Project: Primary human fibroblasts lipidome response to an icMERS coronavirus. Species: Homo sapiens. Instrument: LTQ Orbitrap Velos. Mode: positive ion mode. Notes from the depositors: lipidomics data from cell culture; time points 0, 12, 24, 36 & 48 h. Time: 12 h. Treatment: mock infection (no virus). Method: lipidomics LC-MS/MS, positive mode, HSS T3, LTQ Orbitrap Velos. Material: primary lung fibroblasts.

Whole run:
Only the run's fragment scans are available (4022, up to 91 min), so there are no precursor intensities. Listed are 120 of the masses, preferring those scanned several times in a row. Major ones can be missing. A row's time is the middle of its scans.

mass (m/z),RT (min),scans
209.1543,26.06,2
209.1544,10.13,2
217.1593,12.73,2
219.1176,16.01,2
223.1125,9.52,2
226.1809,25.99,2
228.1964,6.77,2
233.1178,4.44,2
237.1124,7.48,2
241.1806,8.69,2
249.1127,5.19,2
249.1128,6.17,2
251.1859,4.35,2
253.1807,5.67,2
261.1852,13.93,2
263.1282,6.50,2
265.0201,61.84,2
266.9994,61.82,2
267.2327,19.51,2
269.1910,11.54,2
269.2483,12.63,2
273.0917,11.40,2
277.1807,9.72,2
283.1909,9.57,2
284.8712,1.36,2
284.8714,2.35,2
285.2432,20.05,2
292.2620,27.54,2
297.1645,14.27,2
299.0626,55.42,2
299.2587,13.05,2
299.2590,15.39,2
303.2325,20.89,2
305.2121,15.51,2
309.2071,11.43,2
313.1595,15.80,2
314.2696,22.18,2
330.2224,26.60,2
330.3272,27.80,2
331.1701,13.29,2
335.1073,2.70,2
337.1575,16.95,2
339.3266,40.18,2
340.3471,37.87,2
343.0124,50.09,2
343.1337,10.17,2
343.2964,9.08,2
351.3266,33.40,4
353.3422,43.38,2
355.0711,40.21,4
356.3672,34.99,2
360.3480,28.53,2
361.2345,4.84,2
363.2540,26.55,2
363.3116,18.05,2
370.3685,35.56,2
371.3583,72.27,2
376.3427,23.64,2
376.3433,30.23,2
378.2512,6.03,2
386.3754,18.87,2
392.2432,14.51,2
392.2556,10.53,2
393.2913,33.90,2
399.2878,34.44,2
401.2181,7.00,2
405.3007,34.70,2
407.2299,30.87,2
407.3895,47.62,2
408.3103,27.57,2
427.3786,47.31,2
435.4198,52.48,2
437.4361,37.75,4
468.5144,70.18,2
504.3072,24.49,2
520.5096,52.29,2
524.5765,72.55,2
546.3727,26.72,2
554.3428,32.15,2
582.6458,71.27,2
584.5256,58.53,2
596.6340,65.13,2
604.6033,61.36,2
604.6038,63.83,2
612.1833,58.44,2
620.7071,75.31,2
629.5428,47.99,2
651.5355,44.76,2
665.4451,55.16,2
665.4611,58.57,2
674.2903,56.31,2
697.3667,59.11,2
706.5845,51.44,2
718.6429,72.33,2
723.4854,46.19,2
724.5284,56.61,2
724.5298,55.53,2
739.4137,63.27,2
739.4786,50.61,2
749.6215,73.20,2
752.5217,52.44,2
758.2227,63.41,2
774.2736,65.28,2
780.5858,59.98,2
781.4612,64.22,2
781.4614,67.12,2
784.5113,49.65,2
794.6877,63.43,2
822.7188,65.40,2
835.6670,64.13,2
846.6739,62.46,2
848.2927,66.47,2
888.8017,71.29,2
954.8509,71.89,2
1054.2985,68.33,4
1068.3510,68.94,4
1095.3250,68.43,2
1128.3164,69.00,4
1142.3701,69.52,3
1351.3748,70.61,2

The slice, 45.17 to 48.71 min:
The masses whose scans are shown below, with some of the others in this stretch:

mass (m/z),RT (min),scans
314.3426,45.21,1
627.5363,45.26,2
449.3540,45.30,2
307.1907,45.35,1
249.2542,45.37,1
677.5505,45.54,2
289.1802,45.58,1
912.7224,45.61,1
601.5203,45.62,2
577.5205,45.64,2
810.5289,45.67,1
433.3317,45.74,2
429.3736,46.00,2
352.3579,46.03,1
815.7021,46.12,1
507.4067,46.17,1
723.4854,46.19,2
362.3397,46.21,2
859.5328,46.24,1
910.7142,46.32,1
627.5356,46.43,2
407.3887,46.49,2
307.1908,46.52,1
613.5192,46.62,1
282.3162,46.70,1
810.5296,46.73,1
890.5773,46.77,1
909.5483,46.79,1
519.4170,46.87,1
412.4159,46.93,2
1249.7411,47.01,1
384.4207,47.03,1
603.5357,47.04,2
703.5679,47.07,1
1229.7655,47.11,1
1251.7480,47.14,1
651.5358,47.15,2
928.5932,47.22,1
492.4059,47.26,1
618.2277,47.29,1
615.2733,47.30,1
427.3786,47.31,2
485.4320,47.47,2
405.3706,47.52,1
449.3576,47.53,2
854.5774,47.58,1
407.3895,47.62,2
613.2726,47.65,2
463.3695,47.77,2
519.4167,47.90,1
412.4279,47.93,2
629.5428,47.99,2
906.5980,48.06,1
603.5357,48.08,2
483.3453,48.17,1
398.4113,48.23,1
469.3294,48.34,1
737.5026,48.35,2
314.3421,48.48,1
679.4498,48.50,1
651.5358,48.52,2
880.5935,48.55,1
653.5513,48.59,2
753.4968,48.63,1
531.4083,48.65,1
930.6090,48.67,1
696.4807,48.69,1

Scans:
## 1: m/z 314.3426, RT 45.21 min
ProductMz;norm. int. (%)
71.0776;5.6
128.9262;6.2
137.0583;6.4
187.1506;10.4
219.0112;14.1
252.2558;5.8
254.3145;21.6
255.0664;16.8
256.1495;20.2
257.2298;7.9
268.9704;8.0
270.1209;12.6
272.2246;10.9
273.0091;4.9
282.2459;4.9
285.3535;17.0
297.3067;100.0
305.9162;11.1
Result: Best ion formula, uncertain: C20H44NO+. This scan alone may not settle the call. Some main peaks are unassigned, so the spectrum may be mixed.

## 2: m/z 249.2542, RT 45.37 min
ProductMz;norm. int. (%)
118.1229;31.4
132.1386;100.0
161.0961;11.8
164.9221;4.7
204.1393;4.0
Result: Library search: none. No formula scored well. Small ions: 132.1386 C7H18NO+, 118.1229 C6H16NO+.

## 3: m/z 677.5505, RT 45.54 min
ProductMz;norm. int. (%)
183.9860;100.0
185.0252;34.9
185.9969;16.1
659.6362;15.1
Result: Reads as inorganic or metal-containing ion. Confidence 0.65.

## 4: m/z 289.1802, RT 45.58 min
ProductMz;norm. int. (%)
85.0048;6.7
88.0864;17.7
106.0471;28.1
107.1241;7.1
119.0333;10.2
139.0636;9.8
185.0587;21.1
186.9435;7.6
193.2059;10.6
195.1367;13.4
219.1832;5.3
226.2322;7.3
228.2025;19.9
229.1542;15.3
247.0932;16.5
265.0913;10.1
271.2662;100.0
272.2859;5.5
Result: Best ion formula, uncertain: C18H25O3+. This ion alone may not settle the call. Some main peaks are unassigned, so the spectrum may be mixed.

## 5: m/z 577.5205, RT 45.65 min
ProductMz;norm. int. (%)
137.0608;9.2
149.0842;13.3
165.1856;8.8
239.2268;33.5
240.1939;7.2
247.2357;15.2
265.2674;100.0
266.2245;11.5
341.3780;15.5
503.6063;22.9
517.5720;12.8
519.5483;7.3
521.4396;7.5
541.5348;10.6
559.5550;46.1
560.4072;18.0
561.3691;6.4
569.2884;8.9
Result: The ion is C37H69O4+. This scan alone may not settle the call. Some main peaks are unassigned, so the spectrum may be mixed.

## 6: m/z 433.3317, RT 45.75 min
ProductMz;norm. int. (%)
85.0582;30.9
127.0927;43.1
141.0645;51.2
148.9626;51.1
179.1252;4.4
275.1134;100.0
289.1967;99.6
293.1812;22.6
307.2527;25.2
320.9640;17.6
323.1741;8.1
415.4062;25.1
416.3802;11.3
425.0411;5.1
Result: Best ion formula, uncertain: C27H45O4+. This scan alone may not settle the call. Some main peaks are unassigned, so the spectrum may be mixed.

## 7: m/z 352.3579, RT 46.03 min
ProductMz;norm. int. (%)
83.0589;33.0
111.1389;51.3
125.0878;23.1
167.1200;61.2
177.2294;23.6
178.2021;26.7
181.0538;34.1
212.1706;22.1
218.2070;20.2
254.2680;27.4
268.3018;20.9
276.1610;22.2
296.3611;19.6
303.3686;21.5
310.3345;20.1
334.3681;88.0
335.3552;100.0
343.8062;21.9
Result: Best ion formula, uncertain: C23H46NO+. Some main peaks are unassigned, so the spectrum may be mixed.

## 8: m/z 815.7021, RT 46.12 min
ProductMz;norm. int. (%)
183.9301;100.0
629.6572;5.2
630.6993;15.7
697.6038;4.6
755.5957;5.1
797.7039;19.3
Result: Best ion formula, uncertain: C47H96N2O6P+. Some main peaks are unassigned, so the spectrum may be mixed.

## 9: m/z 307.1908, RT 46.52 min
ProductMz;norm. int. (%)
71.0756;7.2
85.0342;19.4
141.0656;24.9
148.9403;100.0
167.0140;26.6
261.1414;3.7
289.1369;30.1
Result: The ion is C18H27O4+. This scan alone may not settle the call. Some main peaks are unassigned, so the spectrum may be mixed.

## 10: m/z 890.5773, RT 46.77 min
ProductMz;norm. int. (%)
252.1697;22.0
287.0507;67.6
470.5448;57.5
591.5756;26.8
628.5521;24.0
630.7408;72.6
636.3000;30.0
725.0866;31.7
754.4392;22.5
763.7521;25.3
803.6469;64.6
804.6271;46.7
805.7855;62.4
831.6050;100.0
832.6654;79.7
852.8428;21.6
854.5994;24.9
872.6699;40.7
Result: Best ion formula, uncertain: C46H85NO13P+. This ion alone may not settle the call. Some main peaks are unassigned, so the spectrum may be mixed.

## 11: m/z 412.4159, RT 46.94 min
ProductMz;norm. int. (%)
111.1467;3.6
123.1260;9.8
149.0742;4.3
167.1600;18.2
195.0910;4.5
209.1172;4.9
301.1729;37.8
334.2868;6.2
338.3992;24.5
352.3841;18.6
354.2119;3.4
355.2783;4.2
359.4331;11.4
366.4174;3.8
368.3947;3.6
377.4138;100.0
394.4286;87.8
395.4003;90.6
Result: Best ion formula, uncertain: C26H54NO2+. Some main peaks are unassigned, so the spectrum may be mixed.

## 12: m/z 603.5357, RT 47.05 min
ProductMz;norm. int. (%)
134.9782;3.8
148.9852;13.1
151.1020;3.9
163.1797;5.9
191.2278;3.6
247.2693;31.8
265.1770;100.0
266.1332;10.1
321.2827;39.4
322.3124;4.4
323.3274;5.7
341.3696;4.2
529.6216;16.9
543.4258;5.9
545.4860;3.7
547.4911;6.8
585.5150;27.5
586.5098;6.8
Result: Best ion formula, uncertain: C39H71O4+. Some main peaks are unassigned, so the spectrum may be mixed.

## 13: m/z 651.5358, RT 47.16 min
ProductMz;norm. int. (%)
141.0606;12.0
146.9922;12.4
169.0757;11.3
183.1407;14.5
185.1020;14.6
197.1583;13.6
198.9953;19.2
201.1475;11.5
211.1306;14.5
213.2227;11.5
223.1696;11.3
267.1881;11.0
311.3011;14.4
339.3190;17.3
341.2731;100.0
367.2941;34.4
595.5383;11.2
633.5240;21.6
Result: The ion is C43H71O4+. This scan alone may not settle the call. Some main peaks are unassigned, so the spectrum may be mixed.

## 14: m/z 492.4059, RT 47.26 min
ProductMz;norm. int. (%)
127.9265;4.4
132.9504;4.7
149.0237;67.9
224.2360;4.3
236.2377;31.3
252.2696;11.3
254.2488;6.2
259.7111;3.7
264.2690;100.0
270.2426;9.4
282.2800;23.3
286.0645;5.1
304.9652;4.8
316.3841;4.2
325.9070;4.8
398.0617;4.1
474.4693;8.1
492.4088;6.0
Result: Best ion formula, uncertain: C30H54NO4+. This scan alone may not settle the call. Confidence 0.73.
Peaks:
  m/z 149.0237 C8H5O3+
  m/z 236.2377 C16H30N+
  m/z 252.2696 C17H34N+
  m/z 254.2488 C16H32NO+
  m/z 264.2690 C18H34N+
  m/z 270.2426 C16H32NO2+
  m/z 282.2800 C18H36NO+
  m/z 492.4088 C30H54NO4+ precursor

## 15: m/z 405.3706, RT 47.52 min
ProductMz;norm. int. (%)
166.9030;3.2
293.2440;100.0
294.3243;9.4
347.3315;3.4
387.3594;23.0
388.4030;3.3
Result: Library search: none. Ranked ion formulas (unconfirmed): C22H49N2O4+ 0.21. Precursor loses H2O to 387.3594.

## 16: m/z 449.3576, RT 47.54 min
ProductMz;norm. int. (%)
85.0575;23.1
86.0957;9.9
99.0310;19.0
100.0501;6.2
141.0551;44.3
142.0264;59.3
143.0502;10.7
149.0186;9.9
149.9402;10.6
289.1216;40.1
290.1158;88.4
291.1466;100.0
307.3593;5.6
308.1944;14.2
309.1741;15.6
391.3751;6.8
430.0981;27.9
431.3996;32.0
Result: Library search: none. No formula scored well. Small ions: 141.0551 C7H9O3+, 100.0501 C3H6N3O+.

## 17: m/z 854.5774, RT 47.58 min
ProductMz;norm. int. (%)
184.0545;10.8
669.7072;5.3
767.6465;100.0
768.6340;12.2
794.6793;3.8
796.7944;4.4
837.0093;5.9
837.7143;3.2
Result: Best ion formula, uncertain: C43H85NO13P+. This ion alone may not settle the call. Some main peaks are unassigned, so the spectrum may be mixed.

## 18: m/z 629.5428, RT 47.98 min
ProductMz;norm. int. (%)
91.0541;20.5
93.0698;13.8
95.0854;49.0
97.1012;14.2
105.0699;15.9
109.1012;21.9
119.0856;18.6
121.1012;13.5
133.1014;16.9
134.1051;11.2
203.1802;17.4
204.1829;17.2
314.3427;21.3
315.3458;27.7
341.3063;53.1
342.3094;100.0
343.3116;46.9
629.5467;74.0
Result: Best ion formula, uncertain: C41H71O4+. The selected precursor is its M+2 isotope peak. Confidence 0.54.

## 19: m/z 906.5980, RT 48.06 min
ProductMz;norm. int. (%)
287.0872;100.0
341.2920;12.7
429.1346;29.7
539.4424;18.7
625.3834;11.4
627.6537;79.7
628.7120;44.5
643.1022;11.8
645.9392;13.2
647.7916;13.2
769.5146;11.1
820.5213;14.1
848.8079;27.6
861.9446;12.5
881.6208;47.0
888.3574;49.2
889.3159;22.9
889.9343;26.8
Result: Best ion formula, uncertain: C47H87NO13P+. The selected precursor is its M+2 isotope peak.

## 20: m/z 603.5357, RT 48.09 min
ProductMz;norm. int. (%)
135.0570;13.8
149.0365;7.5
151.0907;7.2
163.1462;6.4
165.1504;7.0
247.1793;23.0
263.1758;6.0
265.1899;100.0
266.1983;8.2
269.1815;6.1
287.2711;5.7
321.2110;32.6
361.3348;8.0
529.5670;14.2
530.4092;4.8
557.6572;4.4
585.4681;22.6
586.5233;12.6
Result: The ion is C39H71O4+. This scan alone may not settle the call. Some main peaks are unassigned, so the spectrum may be mixed.

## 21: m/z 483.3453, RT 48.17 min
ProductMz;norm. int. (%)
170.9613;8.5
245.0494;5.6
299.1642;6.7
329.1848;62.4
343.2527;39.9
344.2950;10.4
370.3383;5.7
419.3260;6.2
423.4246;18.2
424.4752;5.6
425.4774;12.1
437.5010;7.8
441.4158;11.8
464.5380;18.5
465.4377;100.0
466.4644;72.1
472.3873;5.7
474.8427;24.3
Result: The ion is C29H48NaO4+. This ion alone may not settle the call.

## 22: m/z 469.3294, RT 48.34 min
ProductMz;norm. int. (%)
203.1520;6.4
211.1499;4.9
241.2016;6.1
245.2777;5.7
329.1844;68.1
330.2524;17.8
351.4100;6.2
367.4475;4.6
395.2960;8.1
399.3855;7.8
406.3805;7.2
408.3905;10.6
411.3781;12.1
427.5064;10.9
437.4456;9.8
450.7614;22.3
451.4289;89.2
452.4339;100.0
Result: Best ion formula, uncertain: C28H46NaO4+. This ion alone may not settle the call.

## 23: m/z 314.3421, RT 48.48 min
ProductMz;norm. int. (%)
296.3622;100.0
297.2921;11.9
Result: Best ion formula, uncertain: C20H44NO+. Some main peaks are unassigned, so the spectrum may be mixed.

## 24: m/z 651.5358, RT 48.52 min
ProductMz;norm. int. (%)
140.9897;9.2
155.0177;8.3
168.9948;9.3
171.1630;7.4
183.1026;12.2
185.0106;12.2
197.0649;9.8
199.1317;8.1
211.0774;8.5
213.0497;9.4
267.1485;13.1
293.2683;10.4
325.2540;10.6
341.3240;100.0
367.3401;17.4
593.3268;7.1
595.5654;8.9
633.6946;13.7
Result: The ion is C43H71O4+. This scan alone may not settle the call. Some main peaks are unassigned, so the spectrum may be mixed.

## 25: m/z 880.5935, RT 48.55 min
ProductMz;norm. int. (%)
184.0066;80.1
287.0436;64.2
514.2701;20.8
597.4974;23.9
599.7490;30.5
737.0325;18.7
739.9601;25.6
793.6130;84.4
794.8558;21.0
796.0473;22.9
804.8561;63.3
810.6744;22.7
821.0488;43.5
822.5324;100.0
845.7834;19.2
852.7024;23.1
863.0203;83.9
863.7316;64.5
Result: Best ion formula, uncertain: C45H87NO13P+. This ion alone may not settle the call. Some main peaks are unassigned, so the spectrum may be mixed.

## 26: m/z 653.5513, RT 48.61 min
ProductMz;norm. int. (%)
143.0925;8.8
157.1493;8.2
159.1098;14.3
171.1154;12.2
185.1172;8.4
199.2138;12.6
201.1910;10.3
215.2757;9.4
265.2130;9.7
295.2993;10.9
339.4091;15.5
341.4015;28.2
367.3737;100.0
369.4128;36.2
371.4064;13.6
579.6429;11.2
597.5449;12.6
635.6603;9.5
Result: The ion is C43H73O4+. This scan alone may not settle the call. Some main peaks are unassigned, so the spectrum may be mixed.

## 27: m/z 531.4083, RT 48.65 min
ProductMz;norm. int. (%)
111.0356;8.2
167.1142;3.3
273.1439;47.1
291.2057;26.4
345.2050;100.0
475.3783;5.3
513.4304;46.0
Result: Best ion formula, uncertain: C30H59O5S+. This scan alone may not settle the call. Some main peaks are unassigned, so the spectrum may be mixed.

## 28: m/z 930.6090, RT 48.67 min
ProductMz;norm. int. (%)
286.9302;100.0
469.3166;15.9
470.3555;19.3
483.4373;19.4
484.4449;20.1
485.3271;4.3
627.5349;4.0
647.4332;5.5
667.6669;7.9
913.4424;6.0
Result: Best ion formula, uncertain: C49H89NO13P+. Confidence 0.51.
Peaks:
  m/z 286.9302 C4H2NO12P+•
  m/z 469.3166 C26H45O7+
  m/z 485.3271 C30H45O5+
  m/z 627.5349 C41H71O4+

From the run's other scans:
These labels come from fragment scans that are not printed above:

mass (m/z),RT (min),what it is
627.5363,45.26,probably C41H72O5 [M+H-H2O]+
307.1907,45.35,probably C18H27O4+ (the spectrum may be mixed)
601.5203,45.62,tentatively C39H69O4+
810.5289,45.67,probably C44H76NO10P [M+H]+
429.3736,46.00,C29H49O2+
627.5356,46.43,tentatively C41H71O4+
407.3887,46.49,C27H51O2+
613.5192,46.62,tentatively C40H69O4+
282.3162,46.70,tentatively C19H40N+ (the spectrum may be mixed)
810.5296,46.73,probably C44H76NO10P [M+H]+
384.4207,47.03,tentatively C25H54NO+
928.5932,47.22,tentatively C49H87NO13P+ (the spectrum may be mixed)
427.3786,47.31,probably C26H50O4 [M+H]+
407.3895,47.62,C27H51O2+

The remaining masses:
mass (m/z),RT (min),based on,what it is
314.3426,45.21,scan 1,tentatively C20H44NO+ (the spectrum may be mixed)
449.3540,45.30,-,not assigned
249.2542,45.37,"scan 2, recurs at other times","not assigned (perhaps background, or a peak's tail)"
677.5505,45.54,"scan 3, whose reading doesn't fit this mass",not assigned
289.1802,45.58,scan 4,tentatively C18H25O3+ (the spectrum may be mixed)
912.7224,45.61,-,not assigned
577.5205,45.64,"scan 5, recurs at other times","probably C37H69O4+ (the spectrum may be mixed) (perhaps background, or a peak's tail)"
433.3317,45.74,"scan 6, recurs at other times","tentatively C27H45O4+ (the spectrum may be mixed) (perhaps background, or a peak's tail)"
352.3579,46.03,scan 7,tentatively C23H46NO+ (the spectrum may be mixed)
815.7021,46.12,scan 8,tentatively C47H96N2O6P+ (the spectrum may be mixed)
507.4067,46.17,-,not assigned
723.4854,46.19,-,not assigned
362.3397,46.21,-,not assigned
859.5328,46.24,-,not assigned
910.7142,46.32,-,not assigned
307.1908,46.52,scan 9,probably C18H27O4+ (the spectrum may be mixed)
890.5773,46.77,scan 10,tentatively C46H85NO13P+ (the spectrum may be mixed)
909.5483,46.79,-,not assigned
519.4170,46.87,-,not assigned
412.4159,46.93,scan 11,tentatively C26H54NO2+ (the spectrum may be mixed)
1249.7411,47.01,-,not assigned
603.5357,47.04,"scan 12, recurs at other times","tentatively C39H71O4+ (the spectrum may be mixed) (perhaps background, or a peak's tail)"
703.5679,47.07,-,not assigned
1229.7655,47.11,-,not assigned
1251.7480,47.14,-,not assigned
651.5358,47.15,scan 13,probably C43H71O4+ (the spectrum may be mixed)
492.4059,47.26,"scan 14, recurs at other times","tentatively C30H54NO4+ (perhaps background, or a peak's tail)"
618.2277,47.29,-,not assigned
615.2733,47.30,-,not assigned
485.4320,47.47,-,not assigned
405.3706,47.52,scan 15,not assigned
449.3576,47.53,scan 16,not assigned
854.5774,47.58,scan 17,tentatively C43H85NO13P+ (the spectrum may be mixed)
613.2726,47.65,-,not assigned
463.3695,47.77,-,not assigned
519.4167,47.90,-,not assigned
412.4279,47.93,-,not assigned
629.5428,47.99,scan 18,perhaps an isotope peak of C41H71O4+
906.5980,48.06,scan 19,perhaps an isotope peak of C47H87NO13P+
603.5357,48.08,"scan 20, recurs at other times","probably C39H71O4+ (the spectrum may be mixed) (perhaps background, or a peak's tail)"
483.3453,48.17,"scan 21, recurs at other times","probably C29H48NaO4+ (perhaps background, or a peak's tail)"
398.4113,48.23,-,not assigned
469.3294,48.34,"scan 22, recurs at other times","tentatively C28H46NaO4+ (perhaps background, or a peak's tail)"
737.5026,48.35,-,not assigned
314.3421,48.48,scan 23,tentatively C20H44NO+ (the spectrum may be mixed)
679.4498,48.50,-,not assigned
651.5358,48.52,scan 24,probably C43H71O4+ (the spectrum may be mixed)
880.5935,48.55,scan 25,tentatively C45H87NO13P+ (the spectrum may be mixed)
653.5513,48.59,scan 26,probably C43H73O4+ (the spectrum may be mixed)
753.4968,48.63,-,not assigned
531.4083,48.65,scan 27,tentatively C30H59O5S+ (the spectrum may be mixed)
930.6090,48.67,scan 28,tentatively C49H89NO13P+
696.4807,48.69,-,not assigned